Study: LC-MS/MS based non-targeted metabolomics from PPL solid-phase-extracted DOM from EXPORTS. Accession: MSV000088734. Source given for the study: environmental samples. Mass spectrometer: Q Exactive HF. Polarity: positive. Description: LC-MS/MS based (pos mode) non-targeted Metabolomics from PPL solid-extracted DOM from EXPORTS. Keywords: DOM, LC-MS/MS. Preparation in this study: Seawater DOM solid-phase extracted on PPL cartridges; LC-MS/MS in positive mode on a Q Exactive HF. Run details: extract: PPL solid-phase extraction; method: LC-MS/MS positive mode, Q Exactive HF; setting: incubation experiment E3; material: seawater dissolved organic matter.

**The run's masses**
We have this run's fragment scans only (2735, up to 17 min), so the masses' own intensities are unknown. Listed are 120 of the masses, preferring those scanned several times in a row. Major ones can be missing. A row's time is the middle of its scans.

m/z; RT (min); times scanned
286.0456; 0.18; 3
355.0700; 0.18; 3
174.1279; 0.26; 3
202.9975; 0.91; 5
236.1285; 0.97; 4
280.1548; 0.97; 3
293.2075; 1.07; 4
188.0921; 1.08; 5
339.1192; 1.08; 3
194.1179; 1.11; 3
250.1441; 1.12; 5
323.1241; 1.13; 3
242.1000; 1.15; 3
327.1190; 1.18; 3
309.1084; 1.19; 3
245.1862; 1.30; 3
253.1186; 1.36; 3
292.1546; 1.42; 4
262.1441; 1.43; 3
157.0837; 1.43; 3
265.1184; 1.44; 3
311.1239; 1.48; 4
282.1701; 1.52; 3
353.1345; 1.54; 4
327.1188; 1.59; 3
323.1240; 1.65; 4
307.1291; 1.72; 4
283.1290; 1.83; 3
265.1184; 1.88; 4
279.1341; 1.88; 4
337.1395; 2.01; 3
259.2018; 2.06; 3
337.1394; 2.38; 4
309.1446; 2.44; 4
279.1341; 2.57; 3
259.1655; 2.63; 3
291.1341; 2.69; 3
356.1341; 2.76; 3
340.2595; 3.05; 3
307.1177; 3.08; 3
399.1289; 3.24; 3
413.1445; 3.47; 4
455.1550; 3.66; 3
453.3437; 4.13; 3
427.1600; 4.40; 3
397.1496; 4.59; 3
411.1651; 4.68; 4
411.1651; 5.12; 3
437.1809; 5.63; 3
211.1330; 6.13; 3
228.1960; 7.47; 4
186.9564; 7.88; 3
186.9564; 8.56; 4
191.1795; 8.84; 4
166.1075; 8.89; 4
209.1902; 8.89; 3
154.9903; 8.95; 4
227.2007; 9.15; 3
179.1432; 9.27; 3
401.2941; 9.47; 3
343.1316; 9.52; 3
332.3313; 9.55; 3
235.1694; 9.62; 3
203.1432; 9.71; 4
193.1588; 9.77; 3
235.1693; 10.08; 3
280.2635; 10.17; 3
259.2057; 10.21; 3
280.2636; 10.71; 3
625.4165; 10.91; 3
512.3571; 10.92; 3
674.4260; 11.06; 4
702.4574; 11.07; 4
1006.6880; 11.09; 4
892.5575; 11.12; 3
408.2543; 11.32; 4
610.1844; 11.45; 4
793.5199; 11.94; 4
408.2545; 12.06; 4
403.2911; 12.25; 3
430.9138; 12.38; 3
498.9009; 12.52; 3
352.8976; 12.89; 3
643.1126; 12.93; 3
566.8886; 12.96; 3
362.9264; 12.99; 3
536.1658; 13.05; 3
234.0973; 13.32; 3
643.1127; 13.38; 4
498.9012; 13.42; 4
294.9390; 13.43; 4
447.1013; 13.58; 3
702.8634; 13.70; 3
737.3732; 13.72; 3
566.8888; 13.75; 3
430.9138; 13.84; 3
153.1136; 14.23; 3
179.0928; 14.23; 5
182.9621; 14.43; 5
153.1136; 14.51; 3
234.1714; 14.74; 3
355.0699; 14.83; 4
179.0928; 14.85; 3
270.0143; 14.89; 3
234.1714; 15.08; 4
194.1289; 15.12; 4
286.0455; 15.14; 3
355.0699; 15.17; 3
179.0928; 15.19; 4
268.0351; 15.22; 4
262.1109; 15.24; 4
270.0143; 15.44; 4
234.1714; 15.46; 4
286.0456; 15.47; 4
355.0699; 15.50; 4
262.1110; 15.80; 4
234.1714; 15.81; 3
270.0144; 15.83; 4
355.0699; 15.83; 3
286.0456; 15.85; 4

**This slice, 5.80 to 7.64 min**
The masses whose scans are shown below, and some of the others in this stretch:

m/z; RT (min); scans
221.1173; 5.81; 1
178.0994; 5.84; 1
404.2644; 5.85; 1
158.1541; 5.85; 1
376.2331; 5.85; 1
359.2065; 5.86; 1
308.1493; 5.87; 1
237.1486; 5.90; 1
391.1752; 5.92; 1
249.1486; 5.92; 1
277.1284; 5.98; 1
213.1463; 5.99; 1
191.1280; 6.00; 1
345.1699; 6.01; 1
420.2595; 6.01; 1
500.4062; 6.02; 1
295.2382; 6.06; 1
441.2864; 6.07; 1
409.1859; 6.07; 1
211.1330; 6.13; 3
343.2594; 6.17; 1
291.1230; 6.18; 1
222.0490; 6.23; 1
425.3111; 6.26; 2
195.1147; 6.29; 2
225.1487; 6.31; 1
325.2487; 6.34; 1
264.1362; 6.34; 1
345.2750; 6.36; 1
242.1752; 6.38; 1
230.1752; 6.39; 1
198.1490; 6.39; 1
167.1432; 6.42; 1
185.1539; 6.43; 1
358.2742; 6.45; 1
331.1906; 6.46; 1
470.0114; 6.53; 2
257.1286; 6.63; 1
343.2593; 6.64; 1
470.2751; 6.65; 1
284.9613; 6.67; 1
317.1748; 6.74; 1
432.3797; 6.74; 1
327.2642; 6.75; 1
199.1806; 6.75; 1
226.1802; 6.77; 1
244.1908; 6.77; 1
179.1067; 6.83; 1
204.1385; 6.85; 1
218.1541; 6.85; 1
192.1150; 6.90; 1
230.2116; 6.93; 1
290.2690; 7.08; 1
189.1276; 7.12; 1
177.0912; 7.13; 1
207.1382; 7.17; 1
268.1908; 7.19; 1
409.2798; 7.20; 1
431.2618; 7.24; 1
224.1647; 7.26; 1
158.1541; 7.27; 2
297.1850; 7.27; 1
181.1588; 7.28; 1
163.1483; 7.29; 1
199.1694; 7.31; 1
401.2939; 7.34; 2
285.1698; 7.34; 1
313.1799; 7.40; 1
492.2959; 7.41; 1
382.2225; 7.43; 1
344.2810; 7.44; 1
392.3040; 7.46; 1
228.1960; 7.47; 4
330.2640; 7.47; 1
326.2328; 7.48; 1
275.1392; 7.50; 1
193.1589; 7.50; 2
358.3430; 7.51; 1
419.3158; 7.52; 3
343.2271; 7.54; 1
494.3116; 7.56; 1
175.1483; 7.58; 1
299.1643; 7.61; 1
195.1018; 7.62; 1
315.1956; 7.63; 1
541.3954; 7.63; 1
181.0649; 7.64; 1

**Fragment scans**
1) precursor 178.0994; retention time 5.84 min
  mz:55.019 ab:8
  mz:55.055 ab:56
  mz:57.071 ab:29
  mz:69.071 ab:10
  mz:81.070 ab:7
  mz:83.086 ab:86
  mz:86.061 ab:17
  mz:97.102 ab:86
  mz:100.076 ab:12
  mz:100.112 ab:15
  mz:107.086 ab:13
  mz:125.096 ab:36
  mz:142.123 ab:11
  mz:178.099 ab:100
Ion C8H17ClNO+, likely [M+H]+ of C8H16ClNO; structure open.
Ranked candidates for C8H16ClNO [M+H]+: 34% 8-chlorooctanamide, NC(=O)CCCCCCCCl | 6% 3-chlorooctanamide, CCCCCC(Cl)CC(N)=O | 60% something else
Peaks: 178.099 C8H17ClNO+ precursor | 142.123 C8H16NO+ (HCl lost) | 100.112 C6H14N+ (C2H3ClO lost) | 100.076 C5H10NO+ (C3H7Cl lost) | 97.102 C7H13+ (CH4ClNO lost) | 86.061 C4H8NO+ (C4H9Cl lost) | 83.086 C6H11+ (C2H6ClNO lost) | 81.070 C6H9+ | 69.071 C5H9+ | 57.071 C4H9+ | 55.055 C4H7+ | 55.019 C3H3O+

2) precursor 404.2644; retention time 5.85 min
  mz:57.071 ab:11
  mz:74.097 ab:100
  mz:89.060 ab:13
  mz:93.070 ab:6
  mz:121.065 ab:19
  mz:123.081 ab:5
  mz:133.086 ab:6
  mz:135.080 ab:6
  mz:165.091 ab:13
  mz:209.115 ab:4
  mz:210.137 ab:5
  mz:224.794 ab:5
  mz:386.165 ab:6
Best ion formula, uncertain: C20H38NO7+.
Peaks: 165.091 C10H13O2+ | 135.080 C9H11O+ | 133.086 C6H13O3+ | 123.081 C8H11O+ | 121.065 C8H9O+ | 93.070 C7H9+ | 89.060 C4H9O2+ | 57.071 C4H9+

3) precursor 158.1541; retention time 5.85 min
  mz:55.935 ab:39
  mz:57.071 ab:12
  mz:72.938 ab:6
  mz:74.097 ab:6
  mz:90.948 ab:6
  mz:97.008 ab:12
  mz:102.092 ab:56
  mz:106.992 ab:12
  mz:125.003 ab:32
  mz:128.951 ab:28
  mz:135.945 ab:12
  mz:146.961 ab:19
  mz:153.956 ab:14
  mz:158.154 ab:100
Ion C9H20NO+, likely [M+H]+ of C9H19NO; structure open.

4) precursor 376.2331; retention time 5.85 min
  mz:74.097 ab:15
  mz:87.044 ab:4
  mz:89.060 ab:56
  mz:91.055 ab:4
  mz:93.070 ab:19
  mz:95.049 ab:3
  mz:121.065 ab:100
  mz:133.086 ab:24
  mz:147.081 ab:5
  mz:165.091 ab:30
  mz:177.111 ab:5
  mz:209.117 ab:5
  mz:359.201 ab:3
[M+NH4]+ of C18H30O7, probably OCCOCCOCCOCCOCCOCCOc1ccccc1. Likely class: Phenol ethers.
Ranked candidates for C18H30O7 [M+NH4]+: 77% OCCOCCOCCOCCOCCOCCOc1ccccc1 | 23% something else
Peaks: 165.091 C10H13O2+ from *CCOCCOc1ccccc1 | 147.081 C10H11O+ | 133.086 C6H13O3+ from *CCOCCOCCO | 121.065 C8H9O+ from *CCOc1ccccc1 | 93.070 C7H9+ | 91.055 C7H7+ | 89.060 C4H9O2+ from *CCOCCO

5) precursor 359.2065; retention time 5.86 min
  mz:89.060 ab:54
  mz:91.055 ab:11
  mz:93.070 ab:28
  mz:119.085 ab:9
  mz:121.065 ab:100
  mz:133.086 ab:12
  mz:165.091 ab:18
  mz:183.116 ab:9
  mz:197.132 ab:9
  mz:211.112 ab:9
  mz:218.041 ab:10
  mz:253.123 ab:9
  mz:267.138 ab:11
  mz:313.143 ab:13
Appears at about the same time as scan 4, and the two masses fit one molecule, C18H30O7, as [M+NH4]+ there and [M+H]+ here. That would make the ion C18H31O7+.
Ranked candidates for C18H30O7 [M+H]+: 44% OCCOCCOCCOCCOCCOCCOc1ccccc1 | 56% something else
Peaks: 211.112 C15H15O+ | 197.132 C15H17+ | 165.091 C10H13O2+ | 133.086 C6H13O3+ | 121.065 C8H9O+ | 119.085 C9H11+ | 93.070 C7H9+ | 91.055 C7H7+ | 89.060 C4H9O2+

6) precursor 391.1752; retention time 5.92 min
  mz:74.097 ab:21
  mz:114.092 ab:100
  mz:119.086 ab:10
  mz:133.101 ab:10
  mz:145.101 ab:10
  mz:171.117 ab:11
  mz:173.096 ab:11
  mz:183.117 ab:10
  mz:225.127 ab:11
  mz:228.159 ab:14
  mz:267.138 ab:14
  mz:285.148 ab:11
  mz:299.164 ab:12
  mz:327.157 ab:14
Ion C21H27O7+, likely [M+H]+ of C21H26O7; structure open. Some main peaks are unassigned, so the spectrum may be mixed.

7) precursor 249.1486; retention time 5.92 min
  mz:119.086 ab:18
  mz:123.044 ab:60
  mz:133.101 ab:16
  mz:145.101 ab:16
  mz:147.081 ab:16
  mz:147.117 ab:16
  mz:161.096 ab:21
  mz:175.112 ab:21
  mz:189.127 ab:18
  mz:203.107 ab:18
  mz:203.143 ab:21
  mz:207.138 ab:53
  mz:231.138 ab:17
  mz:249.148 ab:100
Ion C15H21O3+, likely [M+H]+ of C15H20O3; structure open.
Peaks: 249.148 C15H21O3+ precursor | 231.138 C15H19O2+ (H2O lost) | 207.138 C13H19O2+ (C2H2O lost) | 203.143 C14H19O+ (CH2O2 lost) | 203.107 C13H15O2+ (C2H6O lost) | 189.127 C13H17O+ (C2H4O2 lost) | 175.112 C12H15O+ (C3H6O2 lost) | 161.096 C11H13O+ (C4H8O2 lost) | 147.117 C11H15+ | 147.081 C10H11O+ | 145.101 C11H13+ | 133.101 C10H13+ | 123.044 C7H7O2+ | 119.086 C9H11+

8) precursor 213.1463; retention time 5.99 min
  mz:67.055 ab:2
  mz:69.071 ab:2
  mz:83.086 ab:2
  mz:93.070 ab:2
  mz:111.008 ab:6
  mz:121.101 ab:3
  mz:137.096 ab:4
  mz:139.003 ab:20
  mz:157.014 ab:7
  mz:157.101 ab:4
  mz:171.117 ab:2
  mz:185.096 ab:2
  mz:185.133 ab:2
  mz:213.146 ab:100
Ion formula C10H22NaO3+; adduct and structure open. This ion alone may not settle the call.

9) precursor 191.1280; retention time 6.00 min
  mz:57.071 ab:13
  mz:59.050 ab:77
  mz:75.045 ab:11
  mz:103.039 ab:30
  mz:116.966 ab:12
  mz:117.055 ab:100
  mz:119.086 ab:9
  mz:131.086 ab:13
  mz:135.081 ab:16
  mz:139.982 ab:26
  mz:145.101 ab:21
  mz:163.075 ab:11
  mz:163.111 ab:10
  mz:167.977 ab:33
Ion C9H19O4+, likely [M+H]+ of C9H18O4; structure open.
Peaks: 119.086 C9H11+ | 117.055 C5H9O3+ (C4H10O lost) | 103.039 C4H7O3+ (C5H12O lost) | 75.045 C3H7O2+ | 59.050 C3H7O+ | 57.071 C4H9+

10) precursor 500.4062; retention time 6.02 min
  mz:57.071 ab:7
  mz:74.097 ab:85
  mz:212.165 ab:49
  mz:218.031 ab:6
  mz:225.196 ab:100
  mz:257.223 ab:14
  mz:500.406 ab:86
Formula candidates: C27H54N3O5+, score 0.76. If right, neutral C27H53N3O5, [M+H]+. If C27H54N3O5+: fragments: 257.223 C14H29N2O2+, 225.196 C13H25N2O+, 212.165 C12H22NO2+, 74.097 C4H12N+, 57.071 C4H9+.

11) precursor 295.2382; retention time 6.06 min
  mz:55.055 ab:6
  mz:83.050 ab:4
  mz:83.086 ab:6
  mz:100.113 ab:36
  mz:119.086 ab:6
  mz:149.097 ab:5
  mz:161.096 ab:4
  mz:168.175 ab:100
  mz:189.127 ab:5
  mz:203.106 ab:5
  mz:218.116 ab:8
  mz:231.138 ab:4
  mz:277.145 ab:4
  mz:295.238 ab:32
Ion C17H31N2O2+, likely [M+H]+ of C17H30N2O2; structure open.
Peaks: 295.238 C17H31N2O2+ precursor | 168.175 C11H22N+ | 161.096 C11H13O+ | 149.097 C10H13O+ | 119.086 C9H11+ | 100.113 C6H14N+ | 83.086 C6H11+ | 83.050 C5H7O+ | 55.055 C4H7+

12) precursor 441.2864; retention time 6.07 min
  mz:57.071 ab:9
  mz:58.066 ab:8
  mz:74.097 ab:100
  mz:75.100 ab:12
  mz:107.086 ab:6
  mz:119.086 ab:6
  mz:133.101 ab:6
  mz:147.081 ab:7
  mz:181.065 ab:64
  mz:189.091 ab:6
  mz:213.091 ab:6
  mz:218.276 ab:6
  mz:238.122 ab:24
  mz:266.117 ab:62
Low-mass fragments fit 147.081 C10H11O+, 133.101 C10H13+, 119.086 C9H11+, 107.086 C8H11+, 74.097 C4H12N+, 58.066 C3H8N+. Formula candidates: C25H37N4O3+, score 0.38.

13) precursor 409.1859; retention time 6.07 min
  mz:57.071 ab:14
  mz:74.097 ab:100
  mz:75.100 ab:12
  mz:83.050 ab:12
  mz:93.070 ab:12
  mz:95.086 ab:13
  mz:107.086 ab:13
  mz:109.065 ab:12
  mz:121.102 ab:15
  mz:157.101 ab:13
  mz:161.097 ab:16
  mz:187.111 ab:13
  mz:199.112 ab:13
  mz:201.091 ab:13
Ion C21H29O8+, likely [M+H]+ of C21H28O8; structure open. A better scan would help confirm this.
Peaks: 201.091 C13H13O2+ | 199.112 C14H15O+ | 187.111 C13H15O+ | 161.097 C11H13O+ | 157.101 C12H13+ | 121.102 C9H13+ | 109.065 C7H9O+ | 107.086 C8H11+ | 95.086 C7H11+ | 93.070 C7H9+ | 83.050 C5H7O+ | 57.071 C4H9+

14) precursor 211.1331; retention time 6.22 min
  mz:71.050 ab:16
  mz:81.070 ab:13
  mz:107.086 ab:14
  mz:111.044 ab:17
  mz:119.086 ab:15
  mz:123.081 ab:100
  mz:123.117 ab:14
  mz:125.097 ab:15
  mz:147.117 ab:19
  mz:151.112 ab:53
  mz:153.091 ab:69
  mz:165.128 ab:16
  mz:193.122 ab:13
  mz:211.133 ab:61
Ion formula C12H19O3+; adduct and structure open.
Peaks: 211.133 C12H19O3+ precursor | 193.122 C12H17O2+ (H2O lost) | 165.128 C11H17O+ (CH2O2 lost) | 153.091 C9H13O2+ (C3H6O lost) | 151.112 C10H15O+ (C2H4O2 lost) | 147.117 C11H15+ (CH2O2 + H2O lost) | 125.097 C8H13O+ (C4H6O2 lost) | 123.117 C9H15+ (C3H4O3 lost) | 123.081 C8H11O+ (C4H8O2 lost) | 119.086 C9H11+ (C3H8O3 lost) | 111.044 C6H7O2+ | 107.086 C8H11+ | 81.070 C6H9+ | 71.050 C4H7O+

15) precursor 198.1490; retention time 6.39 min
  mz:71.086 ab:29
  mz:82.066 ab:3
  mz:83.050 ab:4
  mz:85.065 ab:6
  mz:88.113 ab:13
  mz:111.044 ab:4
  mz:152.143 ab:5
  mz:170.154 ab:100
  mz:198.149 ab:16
Ion formula C11H20NO2+; adduct and structure open. May be an in-source fragment.
Peaks: 198.149 C11H20NO2+ precursor | 170.154 C10H20NO+ (CO lost) | 152.143 C10H18N+ (CH2O2 lost) | 88.113 C5H14N+ | 85.065 C5H9O+ | 71.086 C5H11+

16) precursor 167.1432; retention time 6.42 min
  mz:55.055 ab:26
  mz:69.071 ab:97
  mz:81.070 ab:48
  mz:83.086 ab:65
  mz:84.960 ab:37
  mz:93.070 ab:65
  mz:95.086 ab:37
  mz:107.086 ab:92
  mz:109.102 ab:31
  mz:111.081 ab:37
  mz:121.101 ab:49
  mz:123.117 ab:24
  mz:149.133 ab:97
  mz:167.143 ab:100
Ion formula C11H19O+; adduct and structure open.
Peaks: 167.143 C11H19O+ precursor | 149.133 C11H17+ (H2O lost) | 123.117 C9H15+ (C2H4O lost) | 121.101 C9H13+ (C2H6O lost) | 111.081 C7H11O+ (C4H8 lost) | 109.102 C8H13+ (C3H6O lost) | 107.086 C8H11+ (C3H8O lost) | 95.086 C7H11+ (C4H8O lost) | 93.070 C7H9+ (C4H10O lost) | 83.086 C6H11+ (C5H8O lost) | 81.070 C6H9+ (C5H10O lost) | 69.071 C5H9+ (C6H10O lost) | 55.055 C4H7+

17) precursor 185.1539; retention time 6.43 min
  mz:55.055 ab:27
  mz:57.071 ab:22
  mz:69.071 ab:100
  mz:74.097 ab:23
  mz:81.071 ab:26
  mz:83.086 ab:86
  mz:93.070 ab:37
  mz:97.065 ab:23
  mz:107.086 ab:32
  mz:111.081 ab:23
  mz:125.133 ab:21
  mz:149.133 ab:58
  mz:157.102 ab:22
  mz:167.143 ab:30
[M+H]+ of C11H20O2; probably delta-Undecalactone, CCCCCCC1CCCC(=O)O1 or a near isomer.
Ranked candidates: 31% delta-Undecalactone, CCCCCCC1CCCC(=O)O1 as [M+H]+ | 6% 11-hydroxyundecanoic acid, O=C(O)CCCCCCCCCCO as [M+H-H2O]+ | 4% CCCCCCC1(C)CCC(=O)O1 as [M+H]+ | 59% something else
Peaks: 167.143 C11H19O+ (H2O lost) | 149.133 C11H17+ (2 H2O lost) | 125.133 C9H17+ (C2H4O2 lost) | 111.081 C7H11O+ (C4H10O lost) | 107.086 C8H11+ | 97.065 C6H9O+ (C5H12O lost) | 93.070 C7H9+ | 83.086 C6H11+ | 81.071 C6H9+ | 69.071 C5H9+ | 57.071 C4H9+ | 55.055 C4H7+

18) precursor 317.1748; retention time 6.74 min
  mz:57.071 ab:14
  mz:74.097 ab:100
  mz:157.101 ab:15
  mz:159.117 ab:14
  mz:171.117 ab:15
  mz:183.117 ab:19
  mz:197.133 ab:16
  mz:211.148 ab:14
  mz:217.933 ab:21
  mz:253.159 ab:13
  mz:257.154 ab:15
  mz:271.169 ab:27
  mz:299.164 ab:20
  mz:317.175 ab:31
Ion formula C19H25O4+; adduct and structure open.
Peaks: 317.175 C19H25O4+ precursor | 271.169 C18H23O2+ (CH2O2 lost) | 257.154 C17H21O2+ (C2H4O2 lost) | 253.159 C18H21O+ (CH2O2 + H2O lost) | 211.148 C16H19+ | 197.133 C15H17+ | 183.117 C14H15+ | 171.117 C13H15+ | 159.117 C12H15+ | 157.101 C12H13+ | 57.071 C4H9+

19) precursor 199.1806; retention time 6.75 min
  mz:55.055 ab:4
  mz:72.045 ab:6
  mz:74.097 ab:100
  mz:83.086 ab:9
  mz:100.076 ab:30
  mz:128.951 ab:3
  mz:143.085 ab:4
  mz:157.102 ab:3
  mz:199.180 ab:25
Ion C11H23N2O+, likely [M+H]+ of C11H22N2O; structure open. Likely class: Organic carbonic acids and derivatives.
Ranked candidates for C11H22N2O [M+H]+: 20% 3-cyclohexyl-1,1-diethylurea, CCN(CC)C(=O)NC1CCCCC1 | 80% something else
Peaks: 199.180 C11H23N2O+ precursor | 100.076 C5H10NO+ (C6H13N lost) | 83.086 C6H11+ | 74.097 C4H12N+ | 72.045 C3H6NO+ | 55.055 C4H7+

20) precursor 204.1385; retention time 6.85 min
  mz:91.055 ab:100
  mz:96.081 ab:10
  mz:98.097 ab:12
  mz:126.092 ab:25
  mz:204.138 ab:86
Ion C13H18NO+, likely [M+H]+ of C13H17NO; structure open.
Peaks: 204.138 C13H18NO+ precursor | 126.092 C7H12NO+ (C6H6 lost) | 98.097 C6H12N+ | 96.081 C6H10N+ | 91.055 C7H7+

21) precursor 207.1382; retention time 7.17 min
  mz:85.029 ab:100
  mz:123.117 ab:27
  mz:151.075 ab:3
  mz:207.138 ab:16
Ion formula C13H19O2+; adduct and structure open.
Ranked candidates: 7% CC(O)=CC(=O)C1=C(C)C=CCC1(C)C as [M+H]+ (in silico) | 3% CC(=O)CC(=O)C1=C(C)CC(O)CC1(C)C as [M+H-H2O]+ | 90% something else
Peaks: 207.138 C13H19O2+ precursor | 123.117 C9H15+ (C4H4O2 lost) | 85.029 C4H5O2+

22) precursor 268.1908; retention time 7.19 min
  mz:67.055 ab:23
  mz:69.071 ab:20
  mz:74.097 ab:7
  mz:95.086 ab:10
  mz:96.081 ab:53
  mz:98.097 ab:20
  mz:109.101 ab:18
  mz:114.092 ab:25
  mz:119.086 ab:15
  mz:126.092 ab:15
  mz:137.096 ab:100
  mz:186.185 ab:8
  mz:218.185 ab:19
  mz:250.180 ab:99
Ion C15H26NO3+, likely [M+H]+ of C15H25NO3; structure open.
Ranked candidates for C15H25NO3 [M+H]+: 31% 2-[1-[(2-oxoazepan-1-yl)methyl]cyclohexyl]acetic acid, O=C(O)CC1(CN2CCCCCC2=O)CCCCC1 | 69% something else
Peaks: 250.180 C15H24NO2+ (H2O lost) | 186.185 C11H24NO+ (C4H2O2 lost) | 137.096 C9H13O+ | 126.092 C7H12NO+ | 119.086 C9H11+ | 114.092 C6H12NO+ | 109.101 C8H13+ | 98.097 C6H12N+ | 96.081 C6H10N+ | 95.086 C7H11+ | 74.097 C4H12N+ | 69.071 C5H9+ | 67.055 C5H7+

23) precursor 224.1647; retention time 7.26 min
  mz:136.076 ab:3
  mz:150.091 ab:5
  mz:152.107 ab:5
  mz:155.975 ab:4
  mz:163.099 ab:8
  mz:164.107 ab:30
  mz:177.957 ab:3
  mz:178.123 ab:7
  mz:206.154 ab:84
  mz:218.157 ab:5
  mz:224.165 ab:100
Ion C13H22NO2+, likely [M+H]+ of C13H21NO2; structure open.
Peaks: 224.165 C13H22NO2+ precursor | 206.154 C13H20NO+ (H2O lost) | 178.123 C11H16NO+ (C2H6O lost) | 164.107 C10H14NO+ (C3H8O lost) | 152.107 C9H14NO+ (C4H8O lost) | 150.091 C9H12NO+ (C4H10O lost)

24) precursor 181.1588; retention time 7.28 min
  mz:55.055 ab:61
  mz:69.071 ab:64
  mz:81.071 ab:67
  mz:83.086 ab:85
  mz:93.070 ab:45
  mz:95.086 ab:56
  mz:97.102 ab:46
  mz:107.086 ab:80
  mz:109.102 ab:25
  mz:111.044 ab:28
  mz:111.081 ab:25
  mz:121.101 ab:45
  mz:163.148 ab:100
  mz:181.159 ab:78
Ion formula C12H21O+; adduct and structure open.
Peaks: 181.159 C12H21O+ precursor | 163.148 C12H19+ (H2O lost) | 121.101 C9H13+ (C3H8O lost) | 111.081 C7H11O+ (C5H10 lost) | 109.102 C8H13+ (C4H8O lost) | 107.086 C8H11+ (C4H10O lost) | 97.102 C7H13+ (C5H8O lost) | 95.086 C7H11+ (C5H10O lost) | 93.070 C7H9+ (C5H12O lost) | 83.086 C6H11+ (C6H10O lost) | 81.071 C6H9+ | 69.071 C5H9+ | 55.055 C4H7+

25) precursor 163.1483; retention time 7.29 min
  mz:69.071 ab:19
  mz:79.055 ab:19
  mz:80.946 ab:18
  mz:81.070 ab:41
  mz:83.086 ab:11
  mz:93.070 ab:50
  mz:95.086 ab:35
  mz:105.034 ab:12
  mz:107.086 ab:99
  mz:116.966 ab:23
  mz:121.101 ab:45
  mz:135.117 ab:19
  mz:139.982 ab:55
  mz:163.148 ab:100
Ion formula C12H19+; adduct and structure open.
Peaks: 163.148 C12H19+ precursor | 135.117 C10H15+ (C2H4 lost) | 121.101 C9H13+ (C3H6 lost) | 107.086 C8H11+ (C4H8 lost) | 95.086 C7H11+ (C5H8 lost) | 93.070 C7H9+ (C5H10 lost) | 83.086 C6H11+ (C6H8 lost) | 81.070 C6H9+ (C6H10 lost) | 79.055 C6H7+ (C6H12 lost) | 69.071 C5H9+ (C7H10 lost)

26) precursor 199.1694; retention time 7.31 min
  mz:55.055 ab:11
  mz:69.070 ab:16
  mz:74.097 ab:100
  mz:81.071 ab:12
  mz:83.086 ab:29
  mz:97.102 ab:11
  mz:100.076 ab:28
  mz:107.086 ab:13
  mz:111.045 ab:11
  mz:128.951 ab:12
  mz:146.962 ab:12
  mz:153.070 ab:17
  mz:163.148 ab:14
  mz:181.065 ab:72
Ion formula C12H23O2+; adduct and structure open. Some main peaks are unassigned, so the spectrum may be mixed.

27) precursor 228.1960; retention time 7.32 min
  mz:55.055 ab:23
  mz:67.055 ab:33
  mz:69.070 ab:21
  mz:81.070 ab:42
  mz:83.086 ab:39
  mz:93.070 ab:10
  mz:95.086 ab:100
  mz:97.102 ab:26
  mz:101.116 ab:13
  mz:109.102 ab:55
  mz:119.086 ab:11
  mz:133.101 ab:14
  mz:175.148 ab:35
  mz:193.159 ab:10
Ion formula C13H26NO2+; adduct and structure open. Likely class: Fatty Acyls.
Peaks: 193.159 C13H21O+ (H2O + NH3 lost) | 175.148 C13H19+ (2 H2O + NH3 lost) | 133.101 C10H13+ | 119.086 C9H11+ | 109.102 C8H13+ | 97.102 C7H13+ | 95.086 C7H11+ | 93.070 C7H9+ | 83.086 C6H11+ | 81.070 C6H9+ | 69.070 C5H9+ | 67.055 C5H7+ | 55.055 C4H7+

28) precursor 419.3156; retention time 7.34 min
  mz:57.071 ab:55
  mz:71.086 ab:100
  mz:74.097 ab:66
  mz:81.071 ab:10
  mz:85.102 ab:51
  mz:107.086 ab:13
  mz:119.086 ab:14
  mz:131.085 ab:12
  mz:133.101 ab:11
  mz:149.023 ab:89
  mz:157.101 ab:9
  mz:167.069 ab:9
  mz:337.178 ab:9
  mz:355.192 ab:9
Ion C26H43O4+, likely [M+H]+ of C26H42O4; structure open. Likely class: Benzene and substituted derivatives.
Peaks: 157.101 C12H13+ | 149.023 C8H5O3+ | 133.101 C10H13+ | 131.085 C10H11+ | 119.086 C9H11+ | 107.086 C8H11+ | 85.102 C6H13+ | 81.071 C6H9+ | 71.086 C5H11+ | 57.071 C4H9+

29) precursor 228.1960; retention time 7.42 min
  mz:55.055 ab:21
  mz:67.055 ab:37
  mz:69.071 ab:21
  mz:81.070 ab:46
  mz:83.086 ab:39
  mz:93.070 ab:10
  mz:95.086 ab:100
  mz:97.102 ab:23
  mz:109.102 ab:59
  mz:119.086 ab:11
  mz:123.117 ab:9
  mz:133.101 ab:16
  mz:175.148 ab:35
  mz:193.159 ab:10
Ion formula C13H26NO2+; adduct and structure open. Likely class: Fatty Acyls.
Peaks: 193.159 C13H21O+ (H2O + NH3 lost) | 175.148 C13H19+ (2 H2O + NH3 lost) | 133.101 C10H13+ | 123.117 C9H15+ | 119.086 C9H11+ | 109.102 C8H13+ | 97.102 C7H13+ | 95.086 C7H11+ | 93.070 C7H9+ | 83.086 C6H11+ | 81.070 C6H9+ | 69.071 C5H9+ | 67.055 C5H7+ | 55.055 C4H7+

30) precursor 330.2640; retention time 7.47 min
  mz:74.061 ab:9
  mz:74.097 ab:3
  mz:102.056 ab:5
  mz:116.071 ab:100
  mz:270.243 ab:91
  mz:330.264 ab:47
Ion formula C18H36NO4+; adduct and structure open. Likely class: Carboxylic acids and derivatives.
Ranked candidates for C18H35NO4 [M+H]+: 7% 3-[2-carboxyethyl(dodecyl)amino]propanoic acid, CCCCCCCCCCCCN(CCC(=O)O)CCC(=O)O | 5% CCCCCCCCCCCCNC(C(=O)O)C(C)OC(C)=O | 88% something else
Peaks: 330.264 C18H36NO4+ precursor | 270.243 C16H32NO2+ (C2H4O2 lost) | 116.071 C5H10NO2+ | 102.056 C4H8NO2+ | 74.061 C3H8NO+

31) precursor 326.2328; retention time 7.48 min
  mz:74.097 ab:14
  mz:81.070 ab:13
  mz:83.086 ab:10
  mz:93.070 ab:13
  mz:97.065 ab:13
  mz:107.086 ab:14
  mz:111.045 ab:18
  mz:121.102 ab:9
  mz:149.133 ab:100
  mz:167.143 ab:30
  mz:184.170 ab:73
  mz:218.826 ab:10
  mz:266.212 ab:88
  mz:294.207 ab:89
Ion formula C18H32NO4+; adduct and structure open.
Peaks: 294.207 C17H28NO3+ (CH4O lost) | 266.212 C16H28NO2+ (C2H4O2 lost) | 184.170 C11H22NO+ | 167.143 C11H19O+ | 149.133 C11H17+ | 121.102 C9H13+ | 111.045 C6H7O2+ | 107.086 C8H11+ | 97.065 C6H9O+ | 93.070 C7H9+ | 83.086 C6H11+ | 81.070 C6H9+ | 74.097 C4H12N+

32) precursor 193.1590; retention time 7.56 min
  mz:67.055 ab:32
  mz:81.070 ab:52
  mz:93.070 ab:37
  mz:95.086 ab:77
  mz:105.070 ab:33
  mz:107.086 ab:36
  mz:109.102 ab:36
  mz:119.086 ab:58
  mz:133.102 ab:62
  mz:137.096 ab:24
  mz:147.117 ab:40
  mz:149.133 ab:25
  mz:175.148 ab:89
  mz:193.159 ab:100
Ion formula C13H21O+; adduct and structure open. May be an in-source fragment.
Peaks: 193.159 C13H21O+ precursor | 175.148 C13H19+ (H2O lost) | 149.133 C11H17+ (C2H4O lost) | 147.117 C11H15+ (C2H6O lost) | 137.096 C9H13O+ (C4H8 lost) | 133.102 C10H13+ (C3H8O lost) | 119.086 C9H11+ (C4H10O lost) | 109.102 C8H13+ (C5H8O lost) | 107.086 C8H11+ (C5H10O lost) | 105.070 C8H9+ (C5H12O lost) | 95.086 C7H11+ (C6H10O lost) | 93.070 C7H9+ | 81.070 C6H9+ | 67.055 C5H7+

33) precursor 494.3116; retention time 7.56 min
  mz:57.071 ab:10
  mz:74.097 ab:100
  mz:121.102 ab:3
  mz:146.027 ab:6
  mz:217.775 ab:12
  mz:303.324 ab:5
Low-mass fragments fit 74.097 C4H12N+. Formula candidates: C27H44NO7+, score 0.42.

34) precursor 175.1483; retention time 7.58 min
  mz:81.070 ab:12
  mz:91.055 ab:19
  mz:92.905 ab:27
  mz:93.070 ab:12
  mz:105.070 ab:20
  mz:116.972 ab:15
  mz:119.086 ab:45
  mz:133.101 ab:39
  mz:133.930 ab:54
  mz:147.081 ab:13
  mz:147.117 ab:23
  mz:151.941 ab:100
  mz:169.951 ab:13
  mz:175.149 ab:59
Ion formula C13H19+; adduct and structure open. May be an in-source fragment.

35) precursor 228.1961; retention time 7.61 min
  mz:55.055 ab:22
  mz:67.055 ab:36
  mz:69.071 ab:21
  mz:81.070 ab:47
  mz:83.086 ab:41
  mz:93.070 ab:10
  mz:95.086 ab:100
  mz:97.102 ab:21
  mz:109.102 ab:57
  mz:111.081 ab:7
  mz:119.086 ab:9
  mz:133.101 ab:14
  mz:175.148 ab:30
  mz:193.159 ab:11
Ion formula C13H26NO2+; adduct and structure open. Likely class: Fatty Acyls.
Peaks: 193.159 C13H21O+ (H2O + NH3 lost) | 175.148 C13H19+ (2 H2O + NH3 lost) | 133.101 C10H13+ | 119.086 C9H11+ | 111.081 C7H11O+ | 109.102 C8H13+ | 97.102 C7H13+ | 95.086 C7H11+ | 93.070 C7H9+ | 83.086 C6H11+ | 81.070 C6H9+ | 69.071 C5H9+ | 67.055 C5H7+ | 55.055 C4H7+

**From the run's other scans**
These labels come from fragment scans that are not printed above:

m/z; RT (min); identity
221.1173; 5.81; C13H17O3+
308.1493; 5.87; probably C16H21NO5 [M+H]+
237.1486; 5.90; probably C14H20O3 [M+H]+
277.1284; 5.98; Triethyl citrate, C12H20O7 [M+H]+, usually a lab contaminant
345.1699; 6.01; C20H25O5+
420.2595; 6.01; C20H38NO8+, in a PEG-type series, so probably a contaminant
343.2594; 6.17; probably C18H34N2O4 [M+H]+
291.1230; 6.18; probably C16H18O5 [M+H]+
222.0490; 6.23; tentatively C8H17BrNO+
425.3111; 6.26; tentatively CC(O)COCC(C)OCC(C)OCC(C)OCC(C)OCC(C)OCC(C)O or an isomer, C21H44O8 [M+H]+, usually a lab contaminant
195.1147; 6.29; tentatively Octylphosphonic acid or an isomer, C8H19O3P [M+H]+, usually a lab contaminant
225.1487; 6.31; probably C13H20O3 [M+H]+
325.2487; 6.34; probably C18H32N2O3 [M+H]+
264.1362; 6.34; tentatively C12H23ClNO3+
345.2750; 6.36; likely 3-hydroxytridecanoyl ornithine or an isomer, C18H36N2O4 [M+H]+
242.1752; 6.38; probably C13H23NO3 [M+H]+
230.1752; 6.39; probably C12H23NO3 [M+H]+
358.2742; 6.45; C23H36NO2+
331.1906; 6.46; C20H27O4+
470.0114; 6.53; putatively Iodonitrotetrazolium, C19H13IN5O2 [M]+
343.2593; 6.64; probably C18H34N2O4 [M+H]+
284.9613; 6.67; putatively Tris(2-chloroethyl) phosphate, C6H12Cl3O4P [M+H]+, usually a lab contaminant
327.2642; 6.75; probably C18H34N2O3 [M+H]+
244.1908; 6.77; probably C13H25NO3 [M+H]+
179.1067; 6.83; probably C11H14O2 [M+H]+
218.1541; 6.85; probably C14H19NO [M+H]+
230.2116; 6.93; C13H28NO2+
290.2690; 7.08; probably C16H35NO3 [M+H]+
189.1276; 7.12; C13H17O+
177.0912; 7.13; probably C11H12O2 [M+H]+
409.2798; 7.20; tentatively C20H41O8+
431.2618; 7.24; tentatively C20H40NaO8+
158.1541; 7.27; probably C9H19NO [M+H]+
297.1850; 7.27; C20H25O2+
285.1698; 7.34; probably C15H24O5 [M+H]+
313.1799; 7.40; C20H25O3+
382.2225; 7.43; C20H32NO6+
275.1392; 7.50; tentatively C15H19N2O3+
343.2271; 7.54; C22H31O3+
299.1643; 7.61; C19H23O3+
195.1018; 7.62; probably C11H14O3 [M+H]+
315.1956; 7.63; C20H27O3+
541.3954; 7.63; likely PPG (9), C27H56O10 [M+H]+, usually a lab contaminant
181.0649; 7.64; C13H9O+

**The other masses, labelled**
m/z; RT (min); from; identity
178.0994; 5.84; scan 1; probably C8H16ClNO [M+H]+
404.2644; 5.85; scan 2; tentatively C20H38NO7+
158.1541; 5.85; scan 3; probably C9H19NO [M+H]+
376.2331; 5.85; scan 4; likely OCCOCCOCCOCCOCCOCCOc1ccccc1, C18H30O7 [M+NH4]+, usually a lab contaminant
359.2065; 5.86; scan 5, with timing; probably [M+H]+ of the molecule that gives 376.2331 (likely OCCOCCOCCOCCOCCOCCOc1ccccc1), usually a lab contaminant
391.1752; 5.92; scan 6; probably C21H26O7 [M+H]+ (the spectrum may be mixed)
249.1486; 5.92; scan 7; probably C15H20O3 [M+H]+
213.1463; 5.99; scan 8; probably C10H22NaO3+
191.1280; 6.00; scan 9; probably C9H18O4 [M+H]+
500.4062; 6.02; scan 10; unlabelled
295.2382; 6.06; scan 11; probably C17H30N2O2 [M+H]+
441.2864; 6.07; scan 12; unlabelled
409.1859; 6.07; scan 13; probably C21H28O8 [M+H]+
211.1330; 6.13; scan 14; C12H19O3+
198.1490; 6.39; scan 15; C11H20NO2+
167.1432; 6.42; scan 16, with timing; probably [M+H-H2O]+ of the molecule that gives 185.1539 (likely delta-Undecalactone or an isomer)
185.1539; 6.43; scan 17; likely delta-Undecalactone or an isomer, C11H20O2 [M+H]+
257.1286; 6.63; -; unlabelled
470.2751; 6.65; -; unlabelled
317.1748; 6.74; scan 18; C19H25O4+
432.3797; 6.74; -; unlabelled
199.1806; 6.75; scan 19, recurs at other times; probably C11H22N2O [M+H]+ (perhaps background, or a peak's tail)
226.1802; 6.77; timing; probably [M+H-H2O]+ of the molecule that gives 244.1908 (C13H25NO3)
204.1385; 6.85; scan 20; probably C13H17NO [M+H]+
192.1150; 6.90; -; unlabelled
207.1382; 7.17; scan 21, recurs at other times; C13H19O2+ (perhaps background, or a peak's tail)
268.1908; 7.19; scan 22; probably C15H25NO3 [M+H]+
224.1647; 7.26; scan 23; probably C13H21NO2 [M+H]+
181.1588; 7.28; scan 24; C12H21O+
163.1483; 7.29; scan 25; C12H19+
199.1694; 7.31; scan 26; probably C12H23O2+ (the spectrum may be mixed)
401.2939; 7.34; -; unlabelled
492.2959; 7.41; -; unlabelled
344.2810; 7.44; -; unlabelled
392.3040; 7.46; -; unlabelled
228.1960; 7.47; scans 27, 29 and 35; C13H26NO2+
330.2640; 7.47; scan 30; C18H36NO4+
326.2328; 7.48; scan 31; C18H32NO4+
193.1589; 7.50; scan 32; C13H21O+
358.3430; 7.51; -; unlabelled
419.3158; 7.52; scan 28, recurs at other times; probably C26H42O4 [M+H]+ (perhaps background, or a peak's tail)
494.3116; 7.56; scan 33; unlabelled
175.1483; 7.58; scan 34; probably C13H19+

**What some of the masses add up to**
- At 5.85 min, 2 masses probably come from one molecule, likely OCCOCCOCCOCCOCCOCCOc1ccccc1 (C18H30O7), usually a lab contaminant: 376.2331 [M+NH4]+ and 359.2065 [M+H]+.
- At 6.43 min, 2 masses probably come from one molecule, likely delta-Undecalactone or an isomer (C11H20O2): 185.1539 [M+H]+ and 167.1432 [M+H-H2O]+.
- At 6.77 min, 2 masses probably come from one molecule, C13H25NO3: 244.1908 [M+H]+ and 226.1802 [M+H-H2O]+.